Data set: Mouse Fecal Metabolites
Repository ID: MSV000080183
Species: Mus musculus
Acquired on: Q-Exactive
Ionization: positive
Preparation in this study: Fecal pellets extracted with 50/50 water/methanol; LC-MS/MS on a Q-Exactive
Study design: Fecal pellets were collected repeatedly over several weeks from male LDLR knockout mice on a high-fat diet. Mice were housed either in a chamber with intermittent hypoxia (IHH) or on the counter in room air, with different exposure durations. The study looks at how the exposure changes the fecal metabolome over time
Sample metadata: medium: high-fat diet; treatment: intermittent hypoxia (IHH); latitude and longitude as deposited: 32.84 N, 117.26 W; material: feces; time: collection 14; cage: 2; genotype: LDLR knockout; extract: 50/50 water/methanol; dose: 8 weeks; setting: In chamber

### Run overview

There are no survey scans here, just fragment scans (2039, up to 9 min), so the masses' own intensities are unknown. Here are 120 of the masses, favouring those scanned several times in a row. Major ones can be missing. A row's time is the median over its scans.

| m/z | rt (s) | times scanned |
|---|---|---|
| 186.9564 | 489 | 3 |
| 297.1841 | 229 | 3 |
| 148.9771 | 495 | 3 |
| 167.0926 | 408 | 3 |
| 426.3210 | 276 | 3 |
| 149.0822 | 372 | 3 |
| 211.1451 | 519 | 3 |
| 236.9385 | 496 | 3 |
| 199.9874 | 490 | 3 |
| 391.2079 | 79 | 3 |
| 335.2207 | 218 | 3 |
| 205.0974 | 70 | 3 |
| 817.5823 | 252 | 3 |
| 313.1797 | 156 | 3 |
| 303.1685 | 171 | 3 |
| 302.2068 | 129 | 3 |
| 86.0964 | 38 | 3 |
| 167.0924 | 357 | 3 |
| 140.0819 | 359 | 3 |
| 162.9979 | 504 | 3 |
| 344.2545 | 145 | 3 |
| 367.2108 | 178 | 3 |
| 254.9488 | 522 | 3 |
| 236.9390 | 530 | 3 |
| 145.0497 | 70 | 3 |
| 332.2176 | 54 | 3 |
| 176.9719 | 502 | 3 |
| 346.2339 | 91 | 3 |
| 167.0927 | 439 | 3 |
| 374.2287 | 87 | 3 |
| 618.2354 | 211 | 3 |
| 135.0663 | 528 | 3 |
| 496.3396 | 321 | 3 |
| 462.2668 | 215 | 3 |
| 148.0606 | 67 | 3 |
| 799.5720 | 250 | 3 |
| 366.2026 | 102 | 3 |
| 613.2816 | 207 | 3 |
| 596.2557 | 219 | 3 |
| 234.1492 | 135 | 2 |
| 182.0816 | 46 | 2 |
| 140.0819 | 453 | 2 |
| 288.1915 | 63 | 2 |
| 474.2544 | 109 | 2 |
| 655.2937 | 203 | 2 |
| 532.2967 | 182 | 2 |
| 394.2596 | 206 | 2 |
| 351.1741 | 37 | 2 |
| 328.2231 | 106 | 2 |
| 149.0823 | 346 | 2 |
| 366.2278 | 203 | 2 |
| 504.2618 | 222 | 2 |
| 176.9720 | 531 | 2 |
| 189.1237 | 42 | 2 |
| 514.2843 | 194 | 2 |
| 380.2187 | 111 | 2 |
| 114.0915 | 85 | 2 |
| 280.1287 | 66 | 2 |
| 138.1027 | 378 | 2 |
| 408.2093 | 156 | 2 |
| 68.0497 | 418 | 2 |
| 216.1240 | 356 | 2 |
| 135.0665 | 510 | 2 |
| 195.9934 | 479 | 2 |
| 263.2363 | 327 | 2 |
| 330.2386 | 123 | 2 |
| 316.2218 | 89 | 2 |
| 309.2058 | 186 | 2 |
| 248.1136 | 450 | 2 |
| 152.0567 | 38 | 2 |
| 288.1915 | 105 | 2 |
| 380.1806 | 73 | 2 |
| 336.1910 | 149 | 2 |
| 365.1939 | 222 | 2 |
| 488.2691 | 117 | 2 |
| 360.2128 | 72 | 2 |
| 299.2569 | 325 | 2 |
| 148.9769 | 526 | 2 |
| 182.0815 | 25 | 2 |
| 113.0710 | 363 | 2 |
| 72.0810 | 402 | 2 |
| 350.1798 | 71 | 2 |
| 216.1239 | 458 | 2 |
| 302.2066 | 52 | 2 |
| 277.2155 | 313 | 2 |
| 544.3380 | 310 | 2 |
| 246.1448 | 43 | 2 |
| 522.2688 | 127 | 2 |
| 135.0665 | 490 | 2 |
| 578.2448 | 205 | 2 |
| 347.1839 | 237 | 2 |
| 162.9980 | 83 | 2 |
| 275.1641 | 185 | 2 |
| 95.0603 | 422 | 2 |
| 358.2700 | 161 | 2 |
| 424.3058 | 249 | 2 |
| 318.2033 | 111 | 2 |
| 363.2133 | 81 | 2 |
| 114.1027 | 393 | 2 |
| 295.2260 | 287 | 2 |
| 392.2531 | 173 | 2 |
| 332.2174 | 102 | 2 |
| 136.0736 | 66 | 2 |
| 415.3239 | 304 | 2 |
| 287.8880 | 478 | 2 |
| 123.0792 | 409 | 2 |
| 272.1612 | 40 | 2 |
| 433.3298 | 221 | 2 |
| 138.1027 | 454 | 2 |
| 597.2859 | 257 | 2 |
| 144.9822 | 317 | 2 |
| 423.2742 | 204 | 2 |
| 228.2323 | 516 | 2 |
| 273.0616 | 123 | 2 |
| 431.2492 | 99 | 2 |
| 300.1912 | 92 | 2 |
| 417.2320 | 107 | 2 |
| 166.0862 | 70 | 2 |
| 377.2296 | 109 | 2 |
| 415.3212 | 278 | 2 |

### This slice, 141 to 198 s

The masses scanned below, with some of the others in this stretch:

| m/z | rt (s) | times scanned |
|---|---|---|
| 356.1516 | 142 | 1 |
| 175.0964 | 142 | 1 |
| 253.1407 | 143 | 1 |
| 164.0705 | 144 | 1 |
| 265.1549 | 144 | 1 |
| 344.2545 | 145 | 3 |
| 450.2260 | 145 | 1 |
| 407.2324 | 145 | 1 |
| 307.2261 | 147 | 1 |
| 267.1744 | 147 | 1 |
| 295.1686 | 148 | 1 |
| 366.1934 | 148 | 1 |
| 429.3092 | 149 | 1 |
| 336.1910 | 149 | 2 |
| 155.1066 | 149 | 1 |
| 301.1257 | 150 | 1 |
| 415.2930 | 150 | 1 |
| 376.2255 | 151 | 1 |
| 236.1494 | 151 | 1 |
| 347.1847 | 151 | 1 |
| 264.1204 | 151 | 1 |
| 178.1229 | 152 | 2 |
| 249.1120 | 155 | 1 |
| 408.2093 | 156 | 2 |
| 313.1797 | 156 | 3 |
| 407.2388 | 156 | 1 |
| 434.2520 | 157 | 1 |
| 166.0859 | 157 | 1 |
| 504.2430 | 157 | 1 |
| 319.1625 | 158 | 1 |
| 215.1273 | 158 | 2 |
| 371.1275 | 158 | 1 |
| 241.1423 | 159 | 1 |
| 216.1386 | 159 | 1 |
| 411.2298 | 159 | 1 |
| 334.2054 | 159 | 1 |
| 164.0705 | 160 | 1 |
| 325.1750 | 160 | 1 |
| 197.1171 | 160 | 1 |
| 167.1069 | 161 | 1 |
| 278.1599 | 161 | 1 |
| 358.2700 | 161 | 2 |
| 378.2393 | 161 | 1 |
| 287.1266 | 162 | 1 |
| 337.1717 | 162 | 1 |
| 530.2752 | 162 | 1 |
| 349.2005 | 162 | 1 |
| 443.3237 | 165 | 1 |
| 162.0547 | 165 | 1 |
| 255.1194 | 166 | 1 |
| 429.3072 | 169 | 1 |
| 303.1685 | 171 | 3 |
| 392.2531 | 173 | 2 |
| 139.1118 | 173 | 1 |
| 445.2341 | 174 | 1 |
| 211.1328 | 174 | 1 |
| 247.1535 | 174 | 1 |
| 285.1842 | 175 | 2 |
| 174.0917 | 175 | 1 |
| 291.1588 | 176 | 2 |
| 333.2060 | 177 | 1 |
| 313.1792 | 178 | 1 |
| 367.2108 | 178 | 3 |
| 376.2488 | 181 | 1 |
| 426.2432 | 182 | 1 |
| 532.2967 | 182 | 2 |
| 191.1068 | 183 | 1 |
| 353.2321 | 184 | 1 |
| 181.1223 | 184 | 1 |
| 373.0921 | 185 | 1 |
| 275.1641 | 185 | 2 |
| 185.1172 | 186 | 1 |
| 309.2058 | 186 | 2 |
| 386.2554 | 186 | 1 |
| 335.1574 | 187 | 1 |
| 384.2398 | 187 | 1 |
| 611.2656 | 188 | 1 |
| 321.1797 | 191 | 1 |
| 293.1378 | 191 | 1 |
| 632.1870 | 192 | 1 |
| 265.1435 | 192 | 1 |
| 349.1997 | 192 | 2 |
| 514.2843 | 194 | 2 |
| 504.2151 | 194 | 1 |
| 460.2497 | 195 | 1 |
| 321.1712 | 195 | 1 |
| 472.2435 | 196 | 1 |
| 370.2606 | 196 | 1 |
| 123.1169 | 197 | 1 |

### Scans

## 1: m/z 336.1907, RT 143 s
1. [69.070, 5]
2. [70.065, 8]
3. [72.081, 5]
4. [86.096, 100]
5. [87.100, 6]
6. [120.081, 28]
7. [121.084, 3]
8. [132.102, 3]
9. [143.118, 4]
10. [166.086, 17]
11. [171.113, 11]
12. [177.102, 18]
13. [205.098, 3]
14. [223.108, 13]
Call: Tentatively Ile-Gly-Phe, CCC(C)C(N)C(=O)NCC(=O)NC(Cc1ccccc1)C(=O)O or a related isomer (C17H25N3O4, [M+H]+). Likely class: Polypeptides.
Annotated peaks:
- 69.070 = C5H9+
- 70.065 = C4H8N+
- 72.081 = C4H10N+
- 86.096 = C5H12N+
- 120.081 = C8H10N+
- 143.118 = C7H15N2O+
- 166.086 = C9H12NO2+
- 171.113 = C8H15N2O2+
- 177.102 = C10H13N2O+
- 223.108 = C11H15N2O3+

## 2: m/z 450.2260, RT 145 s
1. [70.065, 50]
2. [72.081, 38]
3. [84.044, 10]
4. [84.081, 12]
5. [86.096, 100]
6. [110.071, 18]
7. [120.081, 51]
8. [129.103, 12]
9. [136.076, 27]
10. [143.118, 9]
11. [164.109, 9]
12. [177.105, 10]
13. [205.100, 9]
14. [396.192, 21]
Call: Low-mass fragments fit 120.081 C8H10N+, 86.096 C5H12N+, 84.081 C5H10N+, 84.044 C4H6NO+, 72.081 C4H10N+, 70.065 C4H8N+. Often a marker: 120.081 (phenylalanine immonium), 86.096 (leucine or isoleucine immonium), 70.065 (proline immonium); isomers are possible.

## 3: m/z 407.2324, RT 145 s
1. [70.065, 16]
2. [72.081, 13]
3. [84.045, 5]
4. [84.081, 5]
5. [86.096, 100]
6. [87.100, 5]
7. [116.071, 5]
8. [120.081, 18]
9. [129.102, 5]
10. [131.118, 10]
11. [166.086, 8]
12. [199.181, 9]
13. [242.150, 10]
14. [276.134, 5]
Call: Tentatively Leu-Gln-Phe, CC(C)CC(N)C(=O)NC(CCC(N)=O)C(=O)NC(Cc1ccccc1)C(=O)O or a related isomer (C20H30N4O5, [M+H]+).
Annotated peaks:
- 70.065 = C4H8N+
- 72.081 = C4H10N+
- 84.045 = C4H6NO+
- 84.081 = C5H10N+
- 86.096 = C5H12N+
- 116.071 = C5H10NO2+
- 120.081 = C8H10N+
- 129.102 = C6H13N2O+
- 131.118 = C6H15N2O+
- 166.086 = C9H12NO2+
- 199.181 = C11H23N2O+
- 242.150 = C11H20N3O3+
- 276.134 = C14H18N3O3+

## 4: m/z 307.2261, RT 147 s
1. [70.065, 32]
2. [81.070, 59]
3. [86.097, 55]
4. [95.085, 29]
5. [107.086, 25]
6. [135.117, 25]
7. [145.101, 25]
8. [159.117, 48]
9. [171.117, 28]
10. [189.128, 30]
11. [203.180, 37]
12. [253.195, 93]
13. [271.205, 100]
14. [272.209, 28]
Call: Mass differences fit 2 H2O to 271.205, 3 H2O to 253.195. Low-mass fragments fit 159.117 C12H15+, 145.101 C11H13+, 135.117 C10H15+, 107.086 C8H11+, 95.085 C7H11+, 86.097 C5H12N+, 81.070 C6H9+, 70.065 C4H8N+. Often a marker: 86.097 (leucine or isoleucine immonium), 70.065 (proline immonium); isomers are possible.

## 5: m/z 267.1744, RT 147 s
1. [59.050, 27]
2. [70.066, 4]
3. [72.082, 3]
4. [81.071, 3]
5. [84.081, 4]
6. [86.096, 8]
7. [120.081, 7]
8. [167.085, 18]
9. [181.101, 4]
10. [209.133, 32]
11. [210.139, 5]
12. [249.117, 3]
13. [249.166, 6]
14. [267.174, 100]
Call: Mass differences fit H2O to 249.166. Low-mass fragments fit 86.096 C5H12N+, 81.071 C6H9+, 72.082 C4H10N+, 59.050 C3H7O+. Often a marker: 86.096 (leucine or isoleucine immonium); isomers are possible.

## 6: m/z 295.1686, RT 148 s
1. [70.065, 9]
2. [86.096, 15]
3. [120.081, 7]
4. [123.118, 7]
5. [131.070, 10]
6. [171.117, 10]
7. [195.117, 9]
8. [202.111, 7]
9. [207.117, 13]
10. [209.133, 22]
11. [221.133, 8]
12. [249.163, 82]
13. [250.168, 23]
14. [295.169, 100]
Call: Mass differences fit CH2O2 to 249.163. Low-mass fragments fit 171.117 C13H15+, 120.081 C8H10N+, 86.096 C5H12N+, 70.065 C4H8N+. Often a marker: 86.096 (leucine or isoleucine immonium); isomers are possible.

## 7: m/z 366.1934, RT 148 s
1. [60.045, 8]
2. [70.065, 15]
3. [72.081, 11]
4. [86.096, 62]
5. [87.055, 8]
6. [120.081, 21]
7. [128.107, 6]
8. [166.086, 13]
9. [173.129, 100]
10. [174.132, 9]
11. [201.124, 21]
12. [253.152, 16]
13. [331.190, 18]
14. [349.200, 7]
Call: Low-mass fragments fit 120.081 C8H10N+, 87.055 C3H7N2O+, 86.096 C5H12N+, 72.081 C4H10N+, 70.065 C4H8N+, 60.045 C2H6NO+. Often a marker: 120.081 (phenylalanine immonium), 86.096 (leucine or isoleucine immonium); isomers are possible. Ranked ion formulas (unconfirmed): C20H24N5O2+, score 0.12.

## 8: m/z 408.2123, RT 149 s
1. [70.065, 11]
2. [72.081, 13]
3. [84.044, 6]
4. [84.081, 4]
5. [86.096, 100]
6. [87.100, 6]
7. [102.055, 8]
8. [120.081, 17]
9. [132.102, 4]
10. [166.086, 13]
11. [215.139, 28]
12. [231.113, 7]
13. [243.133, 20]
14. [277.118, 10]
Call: Tentatively Ile-Glu-Phe, CCC(C)C(N)C(=O)NC(CCC(=O)O)C(=O)NC(Cc1ccccc1)C(=O)O or a related isomer (C20H29N3O6, [M+H]+).
Candidates for C20H29N3O6 [M+H]+, with the chance of each:
- 34% Ile-Glu-Phe, CCC(C)C(N)C(=O)NC(CCC(=O)O)C(=O)NC(Cc1ccccc1)C(=O)O
- 9% Leu-Glu-Phe, CC(C)CC(N)C(=O)NC(CCC(=O)O)C(=O)NC(Cc1ccccc1)C(=O)O
- 4% Glu-Ile-Phe, CCC(C)C(NC(=O)C(N)CCC(=O)O)C(=O)NC(Cc1ccccc1)C(=O)O
- 53% other
Annotated peaks:
- 70.065 = C4H8N+
- 72.081 = C4H10N+
- 84.044 = C4H6NO+
- 86.096 = C5H12N+
- 102.055 = C4H8NO2+
- 120.081 = C8H10N+
- 132.102 = C6H14NO2+
- 166.086 = C9H12NO2+
- 215.139 = C10H19N2O3+
- 231.113 = C13H15N2O2+
- 243.133 = C11H19N2O4+
- 277.118 = C14H17N2O4+

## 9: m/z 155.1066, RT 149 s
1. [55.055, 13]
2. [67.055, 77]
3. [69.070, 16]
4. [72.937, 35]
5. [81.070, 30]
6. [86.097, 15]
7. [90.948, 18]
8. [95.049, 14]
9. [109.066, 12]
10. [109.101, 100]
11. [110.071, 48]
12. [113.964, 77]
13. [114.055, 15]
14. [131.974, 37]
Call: Mass differences fit CH2O2 to 109.101. Low-mass fragments fit 109.101 C8H13+, 109.066 C7H9O+, 86.097 C5H12N+, 81.070 C6H9+, 69.070 C5H9+, 67.055 C5H7+, 55.055 C4H7+. Often a marker: 86.097 (leucine or isoleucine immonium); isomers are possible.

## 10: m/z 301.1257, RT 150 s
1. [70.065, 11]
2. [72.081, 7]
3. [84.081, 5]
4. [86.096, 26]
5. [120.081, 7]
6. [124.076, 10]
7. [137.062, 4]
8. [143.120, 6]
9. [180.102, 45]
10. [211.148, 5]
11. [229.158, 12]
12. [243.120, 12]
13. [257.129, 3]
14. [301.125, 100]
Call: Low-mass fragments fit 120.081 C8H10N+, 86.096 C5H12N+, 84.081 C5H10N+, 72.081 C4H10N+, 70.065 C4H8N+. Often a marker: 120.081 (phenylalanine immonium), 86.096 (leucine or isoleucine immonium), 70.065 (proline immonium); isomers are possible.

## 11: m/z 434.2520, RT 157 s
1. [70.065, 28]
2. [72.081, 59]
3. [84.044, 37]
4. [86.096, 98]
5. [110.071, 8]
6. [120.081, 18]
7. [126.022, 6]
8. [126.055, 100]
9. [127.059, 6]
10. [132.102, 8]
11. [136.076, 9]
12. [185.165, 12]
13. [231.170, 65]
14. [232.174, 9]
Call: Likely formula C19H35N3O8 ([M+H]+, ion C19H36N3O8+).
Annotated peaks:
- 70.065 = C4H8N+
- 72.081 = C4H10N+
- 84.044 = C4H6NO+
- 86.096 = C5H12N+
- 110.071 = C5H8N3+
- 120.081 = C8H10N+
- 126.055 = C6H8NO2+
- 132.102 = C6H14NO2+
- 136.076 = C8H10NO+
- 185.165 = C10H21N2O+
- 231.170 = C11H23N2O3+

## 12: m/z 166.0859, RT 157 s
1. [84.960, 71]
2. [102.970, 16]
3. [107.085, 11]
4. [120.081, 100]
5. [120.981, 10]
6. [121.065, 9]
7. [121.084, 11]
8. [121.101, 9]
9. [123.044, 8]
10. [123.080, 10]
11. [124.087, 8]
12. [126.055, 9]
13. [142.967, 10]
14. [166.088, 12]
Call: [M+H]+ of C9H11NO2, probably Phenylalanine, NC(Cc1ccccc1)C(=O)O.

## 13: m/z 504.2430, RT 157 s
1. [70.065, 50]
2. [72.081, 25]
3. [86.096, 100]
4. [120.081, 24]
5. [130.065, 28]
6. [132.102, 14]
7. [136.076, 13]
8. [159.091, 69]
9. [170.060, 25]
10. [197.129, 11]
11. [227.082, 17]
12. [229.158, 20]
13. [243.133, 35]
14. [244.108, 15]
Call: Low-mass fragments fit 159.091 C10H11N2+, 130.065 C9H8N+, 120.081 C8H10N+, 86.096 C5H12N+, 72.081 C4H10N+, 70.065 C4H8N+. Often a marker: 159.091 (tryptophan immonium), 130.065 (indole methylene), 120.081 (phenylalanine immonium); isomers are possible.

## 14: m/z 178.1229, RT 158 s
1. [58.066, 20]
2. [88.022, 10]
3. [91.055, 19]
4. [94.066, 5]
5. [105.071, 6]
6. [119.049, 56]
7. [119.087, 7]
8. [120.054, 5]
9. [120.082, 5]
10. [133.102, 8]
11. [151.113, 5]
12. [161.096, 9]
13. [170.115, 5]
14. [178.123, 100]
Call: Likely formula C11H15NO ([M+H]+, ion C11H16NO+).
Annotated peaks:
- 58.066 = C3H8N+
- 91.055 = C7H7+ (C4H9NO lost)
- 94.066 = C6H8N+ (C5H8O lost)
- 105.071 = C8H9+ (C3H7NO lost)
- 119.049 = C8H7O+ (C3H9N lost)
- 119.087 = C9H11+ (C2H5NO lost)
- 120.082 = C8H10N+ (C3H6O lost)
- 133.102 = C10H13+ (CH3NO lost)
- 161.096 = C11H13O+ (NH3 lost)
- 178.123 = C11H16NO+ precursor

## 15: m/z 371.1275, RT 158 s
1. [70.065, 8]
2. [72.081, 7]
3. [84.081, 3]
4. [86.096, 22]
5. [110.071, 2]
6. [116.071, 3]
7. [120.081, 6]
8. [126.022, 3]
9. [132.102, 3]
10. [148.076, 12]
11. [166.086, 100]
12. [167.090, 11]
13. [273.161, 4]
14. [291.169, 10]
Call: Low-mass fragments fit 120.081 C8H10N+, 86.096 C5H12N+, 72.081 C4H10N+, 70.065 C4H8N+. Often a marker: 86.096 (leucine or isoleucine immonium); isomers are possible. Ranked ion formulas (unconfirmed): C16H23N2O6S+, score 0.15.

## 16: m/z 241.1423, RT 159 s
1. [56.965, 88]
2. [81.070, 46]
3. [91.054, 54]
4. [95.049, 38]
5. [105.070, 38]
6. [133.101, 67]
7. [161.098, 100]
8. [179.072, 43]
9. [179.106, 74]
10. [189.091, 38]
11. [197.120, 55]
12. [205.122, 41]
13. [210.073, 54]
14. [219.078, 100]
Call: Mass differences fit 2 H2O to 205.122. Low-mass fragments fit 133.101 C10H13+, 105.070 C8H9+, 91.054 C7H7+, 81.070 C6H9+. Often a marker: 91.054 (benzyl or tropylium); isomers are possible.

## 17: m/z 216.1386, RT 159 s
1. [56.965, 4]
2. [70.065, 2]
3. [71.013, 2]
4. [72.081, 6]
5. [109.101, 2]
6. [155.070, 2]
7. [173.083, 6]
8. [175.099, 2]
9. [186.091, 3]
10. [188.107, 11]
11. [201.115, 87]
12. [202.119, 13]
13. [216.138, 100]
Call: Likely formula C14H17NO ([M+H]+, ion C14H18NO+).
Candidates for C14H17NO [M+H]+, with the chance of each:
- 6% 6-methoxy-4a-methyl-1,2,3,4-tetrahydrocarbazole, COc1ccc2c(c1)C1(C)CCCCC1=N2
- 5% 7-methoxy-9-methyl-1,2,3,4-tetrahydrocarbazole, COc1ccc2c3c(n(C)c2c1)CCCC3
- 5% 8-methoxy-5-methyl-2,3,4,9-tetrahydro-1H-carbazole, COc1ccc(C)c2c3c([nH]c12)CCCC3
- 4% COc1cc2c3c(c1)c(C)c(C)n3CCC2
- 4% 8-methoxy-9-methyl-1,2,3,4-tetrahydrocarbazole, COc1cccc2c3c(n(C)c12)CCCC3
- 76% other
Annotated peaks:
- 72.081 = C4H10N+
- 188.107 = C12H14NO+ (C2H4 lost)
- 216.138 = C14H18NO+ precursor

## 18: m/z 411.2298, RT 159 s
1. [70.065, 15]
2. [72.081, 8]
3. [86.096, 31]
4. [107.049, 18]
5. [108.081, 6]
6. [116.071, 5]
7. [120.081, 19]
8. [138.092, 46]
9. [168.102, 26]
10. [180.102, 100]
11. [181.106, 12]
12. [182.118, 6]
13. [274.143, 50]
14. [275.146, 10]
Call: Likely formula C24H30N2O4 ([M+H]+, ion C24H31N2O4+). This scan alone may not settle the call.
Annotated peaks:
- 70.065 = C4H8N+
- 72.081 = C4H10N+
- 86.096 = C5H12N+
- 107.049 = C7H7O+
- 108.081 = C7H10N+
- 116.071 = C5H10NO2+
- 120.081 = C8H10N+
- 138.092 = C8H12NO+
- 168.102 = C9H14NO2+
- 180.102 = C10H14NO2+
- 182.118 = C10H16NO2+
- 274.143 = C16H20NO3+

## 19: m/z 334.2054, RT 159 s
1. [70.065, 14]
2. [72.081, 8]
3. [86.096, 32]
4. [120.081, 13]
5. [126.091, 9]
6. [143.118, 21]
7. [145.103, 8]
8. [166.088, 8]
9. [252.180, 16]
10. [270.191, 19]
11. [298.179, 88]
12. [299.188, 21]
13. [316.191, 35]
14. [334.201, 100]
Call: Mass differences fit CH2O2 + H2O to 270.191. Low-mass fragments fit 120.081 C8H10N+, 86.096 C5H12N+, 72.081 C4H10N+, 70.065 C4H8N+. Often a marker: 120.081 (phenylalanine immonium), 86.096 (leucine or isoleucine immonium), 70.065 (proline immonium); isomers are possible.

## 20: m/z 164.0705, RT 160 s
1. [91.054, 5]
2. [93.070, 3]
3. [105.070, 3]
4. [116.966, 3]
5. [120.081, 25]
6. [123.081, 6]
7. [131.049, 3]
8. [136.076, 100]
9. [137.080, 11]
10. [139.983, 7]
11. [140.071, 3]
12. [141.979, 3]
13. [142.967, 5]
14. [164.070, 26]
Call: Tentatively Tyrosine, NC(Cc1ccc(O)cc1)C(=O)O or a related isomer (C9H11NO3, [M+H-H2O]+).
Candidates for C9H11NO3 [M+H-H2O]+, with the chance of each:
- 7% Tyrosine, NC(Cc1ccc(O)cc1)C(=O)O
- 3% 3-Hydroxyphenylalanine, NC(Cc1cccc(O)c1)C(=O)O
- 90% other
Annotated peaks:
- 91.054 = C7H7+ (C2H3NO2 lost)
- 120.081 = C8H10N+ (CO2 lost)
- 136.076 = C8H10NO+ (CO lost)
- 164.070 = C9H10NO2+ precursor

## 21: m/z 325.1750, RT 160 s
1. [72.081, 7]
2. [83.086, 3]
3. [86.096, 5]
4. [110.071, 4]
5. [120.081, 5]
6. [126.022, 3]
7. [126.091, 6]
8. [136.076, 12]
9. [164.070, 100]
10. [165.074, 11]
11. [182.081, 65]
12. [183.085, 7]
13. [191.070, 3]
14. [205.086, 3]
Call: Tentative composition C19H26NaO3+. Another ion of the same compound would help confirm this. Much of the strong signal is not assigned to this ion.

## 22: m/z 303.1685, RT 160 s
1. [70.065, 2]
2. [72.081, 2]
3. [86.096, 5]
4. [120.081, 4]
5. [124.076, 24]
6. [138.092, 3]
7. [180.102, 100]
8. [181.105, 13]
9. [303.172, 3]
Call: Tentative composition C17H23N2O3+.
Annotated peaks:
- 86.096 = C5H12N+
- 124.076 = C7H10NO+
- 180.102 = C10H14NO2+
- 303.172 = C17H23N2O3+ precursor

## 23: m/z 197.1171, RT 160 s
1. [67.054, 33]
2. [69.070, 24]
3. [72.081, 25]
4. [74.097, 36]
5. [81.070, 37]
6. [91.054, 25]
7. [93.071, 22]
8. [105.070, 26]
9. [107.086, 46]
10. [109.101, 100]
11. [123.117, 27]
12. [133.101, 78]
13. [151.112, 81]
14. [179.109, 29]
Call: Mass differences fit CH2O2 to 151.112, CH2O2 + H2O to 133.101, C2H2O3 to 123.117. Low-mass fragments fit 133.101 C10H13+, 123.117 C9H15+, 109.101 C8H13+, 107.086 C8H11+, 105.070 C8H9+, 93.071 C7H9+, 91.054 C7H7+, 81.070 C6H9+, 74.097 C4H12N+, 72.081 C4H10N+, 69.070 C5H9+, 67.054 C5H7+. Often a marker: 91.054 (benzyl or tropylium); isomers are possible.

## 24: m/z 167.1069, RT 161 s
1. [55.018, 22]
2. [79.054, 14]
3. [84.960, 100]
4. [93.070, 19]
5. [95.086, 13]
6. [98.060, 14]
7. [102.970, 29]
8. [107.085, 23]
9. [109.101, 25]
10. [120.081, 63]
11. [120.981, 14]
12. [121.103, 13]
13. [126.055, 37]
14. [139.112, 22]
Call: Mass differences fit CO to 139.112, C2H4O2 to 107.085. Low-mass fragments fit 120.081 C8H10N+, 109.101 C8H13+, 107.085 C8H11+, 95.086 C7H11+, 93.070 C7H9+, 79.054 C6H7+, 55.018 C3H3O+. Often a marker: 120.081 (phenylalanine immonium); isomers are possible.

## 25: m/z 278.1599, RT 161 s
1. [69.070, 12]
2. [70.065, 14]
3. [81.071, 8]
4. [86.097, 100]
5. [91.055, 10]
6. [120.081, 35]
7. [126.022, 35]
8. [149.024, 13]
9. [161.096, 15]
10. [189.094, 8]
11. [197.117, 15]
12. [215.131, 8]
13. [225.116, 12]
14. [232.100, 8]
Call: The ion is C12H24NO6+. This scan alone may not settle the call.
Annotated peaks:
- 69.070 = C5H9+
- 81.071 = C6H9+
- 91.055 = C7H7+
- 149.024 = C8H5O3+
- 161.096 = C11H13O+
- 197.117 = C11H17O3+

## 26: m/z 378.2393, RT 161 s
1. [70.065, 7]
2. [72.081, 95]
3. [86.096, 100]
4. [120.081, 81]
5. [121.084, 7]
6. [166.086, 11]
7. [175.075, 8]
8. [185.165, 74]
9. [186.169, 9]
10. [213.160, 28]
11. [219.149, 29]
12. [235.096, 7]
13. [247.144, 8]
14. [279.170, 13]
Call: Likely formula C20H31N3O4 ([M+H]+, ion C20H32N3O4+). Likely class: Polypeptides.
Candidates for C20H31N3O4 [M+H]+, with the chance of each:
- 19% Val-Leu-Phe, CC(C)CC(NC(=O)C(N)C(C)C)C(=O)NC(Cc1ccccc1)C(=O)O
- 8% Val-Ile-Phe, CCC(C)C(NC(=O)C(N)C(C)C)C(=O)NC(Cc1ccccc1)C(=O)O
- 73% other
Annotated peaks:
- 70.065 = C4H8N+
- 72.081 = C4H10N+
- 86.096 = C5H12N+
- 120.081 = C8H10N+
- 166.086 = C9H12NO2+
- 175.075 = C11H11O2+
- 185.165 = C10H21N2O+
- 213.160 = C11H21N2O2+
- 219.149 = C13H19N2O+
- 235.096 = C13H15O4+
- 247.144 = C14H19N2O2+
- 279.170 = C15H23N2O3+ (C5H9NO lost)

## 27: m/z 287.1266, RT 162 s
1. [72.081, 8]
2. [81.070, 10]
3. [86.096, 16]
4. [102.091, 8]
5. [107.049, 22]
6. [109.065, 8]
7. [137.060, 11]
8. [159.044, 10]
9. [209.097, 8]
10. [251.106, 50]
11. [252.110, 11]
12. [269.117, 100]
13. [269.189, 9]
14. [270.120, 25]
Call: Mass differences fit H2O to 269.117, 2 H2O to 251.106. Low-mass fragments fit 86.096 C5H12N+, 81.070 C6H9+, 72.081 C4H10N+. Often a marker: 86.096 (leucine or isoleucine immonium); isomers are possible.

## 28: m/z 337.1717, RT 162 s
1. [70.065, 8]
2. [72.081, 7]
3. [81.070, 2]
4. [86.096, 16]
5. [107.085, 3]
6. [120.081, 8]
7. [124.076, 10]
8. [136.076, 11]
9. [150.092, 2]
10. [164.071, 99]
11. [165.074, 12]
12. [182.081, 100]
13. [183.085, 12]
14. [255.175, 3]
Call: Low-mass fragments fit 120.081 C8H10N+, 86.096 C5H12N+, 72.081 C4H10N+, 70.065 C4H8N+. Often a marker: 86.096 (leucine or isoleucine immonium); isomers are possible.

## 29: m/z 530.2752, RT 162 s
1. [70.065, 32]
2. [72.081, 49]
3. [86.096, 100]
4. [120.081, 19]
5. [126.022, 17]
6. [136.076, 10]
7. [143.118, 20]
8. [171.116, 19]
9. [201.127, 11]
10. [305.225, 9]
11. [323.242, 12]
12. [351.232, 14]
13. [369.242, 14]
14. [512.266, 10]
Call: Likely formula C26H43NO8S ([M+H]+, ion C26H44NO8S+). Likely class: Steroids and steroid derivatives. This scan alone may not settle the call.
Candidates for C26H43NO8S [M+H]+, with the chance of each:
- 13% CC(C=CC(=O)NCCS(=O)(=O)O)C1CCC2C3C(O)C(O)C4CC(O)CCC4(C)C3CC(O)C12C
- 4% CC(CCC(=O)NCCS(=O)(=O)O)C1CCC2C3C(O)CC4CC(O)CCC4(C)C3C(O)C(=O)C12C (in silico)
- 83% other
Annotated peaks:
- 70.065 = C4H8N+
- 72.081 = C4H10N+
- 86.096 = C5H12N+
- 120.081 = C8H10N+
- 126.022 = C2H8NO3S+
- 136.076 = C8H10NO+
- 171.116 = C13H15+
- 201.127 = C14H17O+
- 305.225 = C23H29+
- 351.232 = C24H31O2+
- 369.242 = C24H33O3+
- 512.266 = C26H42NO7S+ (H2O lost)

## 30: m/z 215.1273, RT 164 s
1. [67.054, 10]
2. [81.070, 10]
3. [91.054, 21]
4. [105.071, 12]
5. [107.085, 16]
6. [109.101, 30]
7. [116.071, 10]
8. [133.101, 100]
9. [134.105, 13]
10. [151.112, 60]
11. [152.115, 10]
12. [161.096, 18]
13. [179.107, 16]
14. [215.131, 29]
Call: A weak lead: FA 11:2;O2, C11H18O4, [M+H]+.
Annotated peaks:
- 67.054 = C5H7+
- 81.070 = C6H9+
- 91.054 = C7H7+
- 105.071 = C8H9+
- 107.085 = C8H11+
- 109.101 = C8H13+
- 133.101 = C10H13+
- 151.112 = C10H15O+ (CH2O2 + H2O lost)
- 161.096 = C11H13O+ (3 H2O lost)
- 179.107 = C11H15O2+ (2 H2O lost)

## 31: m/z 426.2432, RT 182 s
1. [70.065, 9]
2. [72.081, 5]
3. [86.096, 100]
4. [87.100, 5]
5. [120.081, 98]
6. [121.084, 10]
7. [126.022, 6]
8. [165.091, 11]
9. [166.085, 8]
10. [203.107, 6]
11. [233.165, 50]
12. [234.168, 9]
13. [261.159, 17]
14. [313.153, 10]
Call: Likely formula C24H31N3O4 ([M+H]+, ion C24H32N3O4+). Likely class: Polypeptides.
Candidates for C24H31N3O4 [M+H]+, with the chance of each:
- 44% Ile-Phe-Phe, CCC(C)C(N)C(=O)NC(Cc1ccccc1)C(=O)NC(Cc1ccccc1)C(=O)O
- 9% Leu-Phe-Phe, CC(C)CC(N)C(=O)NC(Cc1ccccc1)C(=O)NC(Cc1ccccc1)C(=O)O
- 47% other
Annotated peaks:
- 70.065 = C4H8N+
- 72.081 = C4H10N+
- 86.096 = C5H12N+
- 120.081 = C8H10N+
- 165.091 = C10H13O2+
- 166.085 = C9H12NO2+
- 203.107 = C13H15O2+
- 233.165 = C14H21N2O+
- 261.159 = C15H21N2O2+
- 313.153 = C18H21N2O3+

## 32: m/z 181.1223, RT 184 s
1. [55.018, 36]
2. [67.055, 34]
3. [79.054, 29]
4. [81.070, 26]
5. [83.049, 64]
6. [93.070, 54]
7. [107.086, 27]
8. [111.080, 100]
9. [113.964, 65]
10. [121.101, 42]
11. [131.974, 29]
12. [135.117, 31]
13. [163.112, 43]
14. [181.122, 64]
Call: The ion is C11H17O2+.
Annotated peaks:
- 55.018 = C3H3O+
- 67.055 = C5H7+
- 79.054 = C6H7+
- 81.070 = C6H9+
- 83.049 = C5H7O+ (C6H10O lost)
- 93.070 = C7H9+ (C4H8O2 lost)
- 107.086 = C8H11+ (C3H6O2 lost)
- 111.080 = C7H11O+ (C4H6O lost)
- 121.101 = C9H13+ (C2H4O2 lost)
- 135.117 = C10H15+ (CH2O2 lost)
- 163.112 = C11H15O+ (H2O lost)
- 181.122 = C11H17O2+ precursor

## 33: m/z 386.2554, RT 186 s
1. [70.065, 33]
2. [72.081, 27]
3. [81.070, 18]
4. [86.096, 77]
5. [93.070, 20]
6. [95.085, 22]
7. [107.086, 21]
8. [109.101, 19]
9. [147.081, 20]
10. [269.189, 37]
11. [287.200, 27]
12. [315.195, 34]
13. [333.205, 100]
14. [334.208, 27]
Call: The ion is C20H36NO6+.
Annotated peaks:
- 81.070 = C6H9+
- 93.070 = C7H9+
- 95.085 = C7H11+
- 107.086 = C8H11+
- 109.101 = C8H13+
- 147.081 = C10H11O+
- 269.189 = C19H25O+
- 287.200 = C19H27O2+
- 315.195 = C20H27O3+
- 333.205 = C20H29O4+ (2 H2O + NH3 lost)

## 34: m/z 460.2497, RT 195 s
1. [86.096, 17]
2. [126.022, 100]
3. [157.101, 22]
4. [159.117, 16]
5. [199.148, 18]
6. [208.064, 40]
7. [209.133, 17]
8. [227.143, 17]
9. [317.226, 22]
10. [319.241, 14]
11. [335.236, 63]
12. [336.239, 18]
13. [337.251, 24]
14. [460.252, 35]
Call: Tentative composition C26H38NO4S+.
Annotated peaks:
- 86.096 = C5H12N+
- 126.022 = C2H8NO3S+
- 157.101 = C12H13+
- 159.117 = C12H15+
- 199.148 = C15H19+
- 208.064 = C7H14NO4S+
- 209.133 = C16H17+
- 227.143 = C16H19O+
- 317.226 = C24H29+
- 319.241 = C24H31+
- 335.236 = C24H31O+
- 337.251 = C24H33O+
- 460.252 = C26H38NO4S+ precursor

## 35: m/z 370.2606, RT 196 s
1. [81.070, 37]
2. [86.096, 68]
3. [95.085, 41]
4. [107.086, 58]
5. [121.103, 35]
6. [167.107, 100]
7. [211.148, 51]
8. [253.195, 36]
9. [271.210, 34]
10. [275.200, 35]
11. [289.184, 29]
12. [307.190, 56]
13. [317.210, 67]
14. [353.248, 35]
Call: The ion is C20H36NO5+.
Annotated peaks:
- 81.070 = C6H9+
- 95.085 = C7H11+
- 107.086 = C8H11+
- 167.107 = C10H15O2+
- 253.195 = C19H25+
- 275.200 = C18H27O2+
- 307.190 = C18H27O4+
- 317.210 = C20H29O3+ (2 H2O + NH3 lost)

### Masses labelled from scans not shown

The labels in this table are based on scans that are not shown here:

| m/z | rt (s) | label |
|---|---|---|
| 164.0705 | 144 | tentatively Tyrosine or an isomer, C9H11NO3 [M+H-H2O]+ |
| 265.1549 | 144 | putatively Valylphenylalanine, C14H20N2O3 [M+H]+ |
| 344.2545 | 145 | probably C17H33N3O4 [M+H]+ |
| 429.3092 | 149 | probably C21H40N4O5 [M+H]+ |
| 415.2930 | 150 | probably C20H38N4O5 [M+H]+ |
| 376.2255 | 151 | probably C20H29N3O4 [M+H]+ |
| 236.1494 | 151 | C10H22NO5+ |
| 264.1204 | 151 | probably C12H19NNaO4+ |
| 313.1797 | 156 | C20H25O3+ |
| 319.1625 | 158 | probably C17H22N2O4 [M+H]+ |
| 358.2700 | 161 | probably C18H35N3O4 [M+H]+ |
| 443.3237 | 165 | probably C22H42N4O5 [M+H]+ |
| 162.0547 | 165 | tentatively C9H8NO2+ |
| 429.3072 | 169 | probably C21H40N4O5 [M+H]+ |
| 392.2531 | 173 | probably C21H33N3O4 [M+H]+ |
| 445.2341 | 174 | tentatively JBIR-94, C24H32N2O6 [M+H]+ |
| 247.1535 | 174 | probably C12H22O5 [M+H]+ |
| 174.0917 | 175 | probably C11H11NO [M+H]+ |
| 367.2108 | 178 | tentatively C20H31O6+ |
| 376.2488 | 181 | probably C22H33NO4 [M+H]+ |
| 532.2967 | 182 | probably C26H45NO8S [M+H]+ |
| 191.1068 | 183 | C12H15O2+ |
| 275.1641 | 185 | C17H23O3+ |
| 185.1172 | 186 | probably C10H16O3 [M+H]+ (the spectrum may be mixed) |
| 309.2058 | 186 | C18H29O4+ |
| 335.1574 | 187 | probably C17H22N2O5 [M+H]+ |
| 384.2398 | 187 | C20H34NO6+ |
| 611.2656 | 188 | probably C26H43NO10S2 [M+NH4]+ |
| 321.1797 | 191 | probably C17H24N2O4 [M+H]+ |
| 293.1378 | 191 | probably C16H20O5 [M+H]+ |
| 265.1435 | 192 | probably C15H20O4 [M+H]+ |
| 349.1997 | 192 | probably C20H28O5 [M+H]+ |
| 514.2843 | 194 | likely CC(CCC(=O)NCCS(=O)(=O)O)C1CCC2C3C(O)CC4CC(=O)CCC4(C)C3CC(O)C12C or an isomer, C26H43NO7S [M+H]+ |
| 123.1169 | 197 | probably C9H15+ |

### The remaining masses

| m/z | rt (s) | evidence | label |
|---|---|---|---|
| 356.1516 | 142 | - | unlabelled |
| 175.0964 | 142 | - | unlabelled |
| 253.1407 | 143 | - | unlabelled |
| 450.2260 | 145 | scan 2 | unlabelled |
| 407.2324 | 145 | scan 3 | tentatively Leu-Gln-Phe or an isomer, C20H30N4O5 [M+H]+ |
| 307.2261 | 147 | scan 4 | unlabelled |
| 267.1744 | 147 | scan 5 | unlabelled |
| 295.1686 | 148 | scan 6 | unlabelled |
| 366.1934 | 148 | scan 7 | unlabelled |
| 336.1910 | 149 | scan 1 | tentatively Ile-Gly-Phe or an isomer, C17H25N3O4 [M+H]+ |
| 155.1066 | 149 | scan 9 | unlabelled |
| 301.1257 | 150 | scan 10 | unlabelled |
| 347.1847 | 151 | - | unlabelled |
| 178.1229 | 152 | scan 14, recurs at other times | probably C11H15NO [M+H]+ (perhaps background, or a peak's tail) |
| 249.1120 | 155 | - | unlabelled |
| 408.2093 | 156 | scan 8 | tentatively Ile-Glu-Phe or an isomer, C20H29N3O6 [M+H]+ |
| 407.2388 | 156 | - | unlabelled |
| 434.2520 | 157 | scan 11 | probably C19H35N3O8 [M+H]+ |
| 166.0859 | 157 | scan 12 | likely Phenylalanine, C9H11NO2 [M+H]+ |
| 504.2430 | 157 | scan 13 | unlabelled |
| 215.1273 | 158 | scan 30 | tentatively FA 11:2;O2, C11H18O4 [M+H]+ |
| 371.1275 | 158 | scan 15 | unlabelled |
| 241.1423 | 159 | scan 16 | unlabelled |
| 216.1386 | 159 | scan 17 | probably C14H17NO [M+H]+ |
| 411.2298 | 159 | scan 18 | probably C24H30N2O4 [M+H]+ |
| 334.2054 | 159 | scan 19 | unlabelled |
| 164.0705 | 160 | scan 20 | tentatively Tyrosine or an isomer, C9H11NO3 [M+H-H2O]+ |
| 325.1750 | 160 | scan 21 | tentatively C19H26NaO3+ (the spectrum may be mixed) |
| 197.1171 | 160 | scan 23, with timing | probably [M+H-H2O]+ of the molecule that gives 215.1273 (tentatively FA 11:2;O2) |
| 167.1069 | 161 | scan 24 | unlabelled |
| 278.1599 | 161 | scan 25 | probably C12H24NO6+ |
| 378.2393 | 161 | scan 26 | probably C20H31N3O4 [M+H]+ |
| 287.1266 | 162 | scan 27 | unlabelled |
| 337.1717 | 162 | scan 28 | unlabelled |
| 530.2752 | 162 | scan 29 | probably C26H43NO8S [M+H]+ |
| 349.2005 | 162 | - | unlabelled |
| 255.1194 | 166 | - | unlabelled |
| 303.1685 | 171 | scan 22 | tentatively C17H23N2O3+ |
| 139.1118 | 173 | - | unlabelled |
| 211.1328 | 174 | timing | probably [M+H-2H2O]+ of the molecule that gives 247.1535 (C12H22O5) |
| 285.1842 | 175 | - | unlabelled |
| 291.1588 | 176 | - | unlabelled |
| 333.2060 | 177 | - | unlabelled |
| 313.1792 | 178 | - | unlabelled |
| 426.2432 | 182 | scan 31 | probably C24H31N3O4 [M+H]+ |
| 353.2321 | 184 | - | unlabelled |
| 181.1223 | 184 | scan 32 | C11H17O2+ |
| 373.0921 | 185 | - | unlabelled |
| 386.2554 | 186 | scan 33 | C20H36NO6+ |
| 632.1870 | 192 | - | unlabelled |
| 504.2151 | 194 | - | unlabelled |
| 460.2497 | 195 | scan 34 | tentatively C26H38NO4S+ |
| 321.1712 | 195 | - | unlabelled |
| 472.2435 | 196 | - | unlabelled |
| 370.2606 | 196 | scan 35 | C20H36NO5+ |

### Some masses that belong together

- At 158 s, 2 masses probably come from one molecule, tentatively FA 11:2;O2 (C11H18O4): 215.1273 [M+H]+ and 197.1171 [M+H-H2O]+.
- At 174 s, 2 masses probably come from one molecule, C12H22O5: 247.1535 [M+H]+ and 211.1328 [M+H-2H2O]+.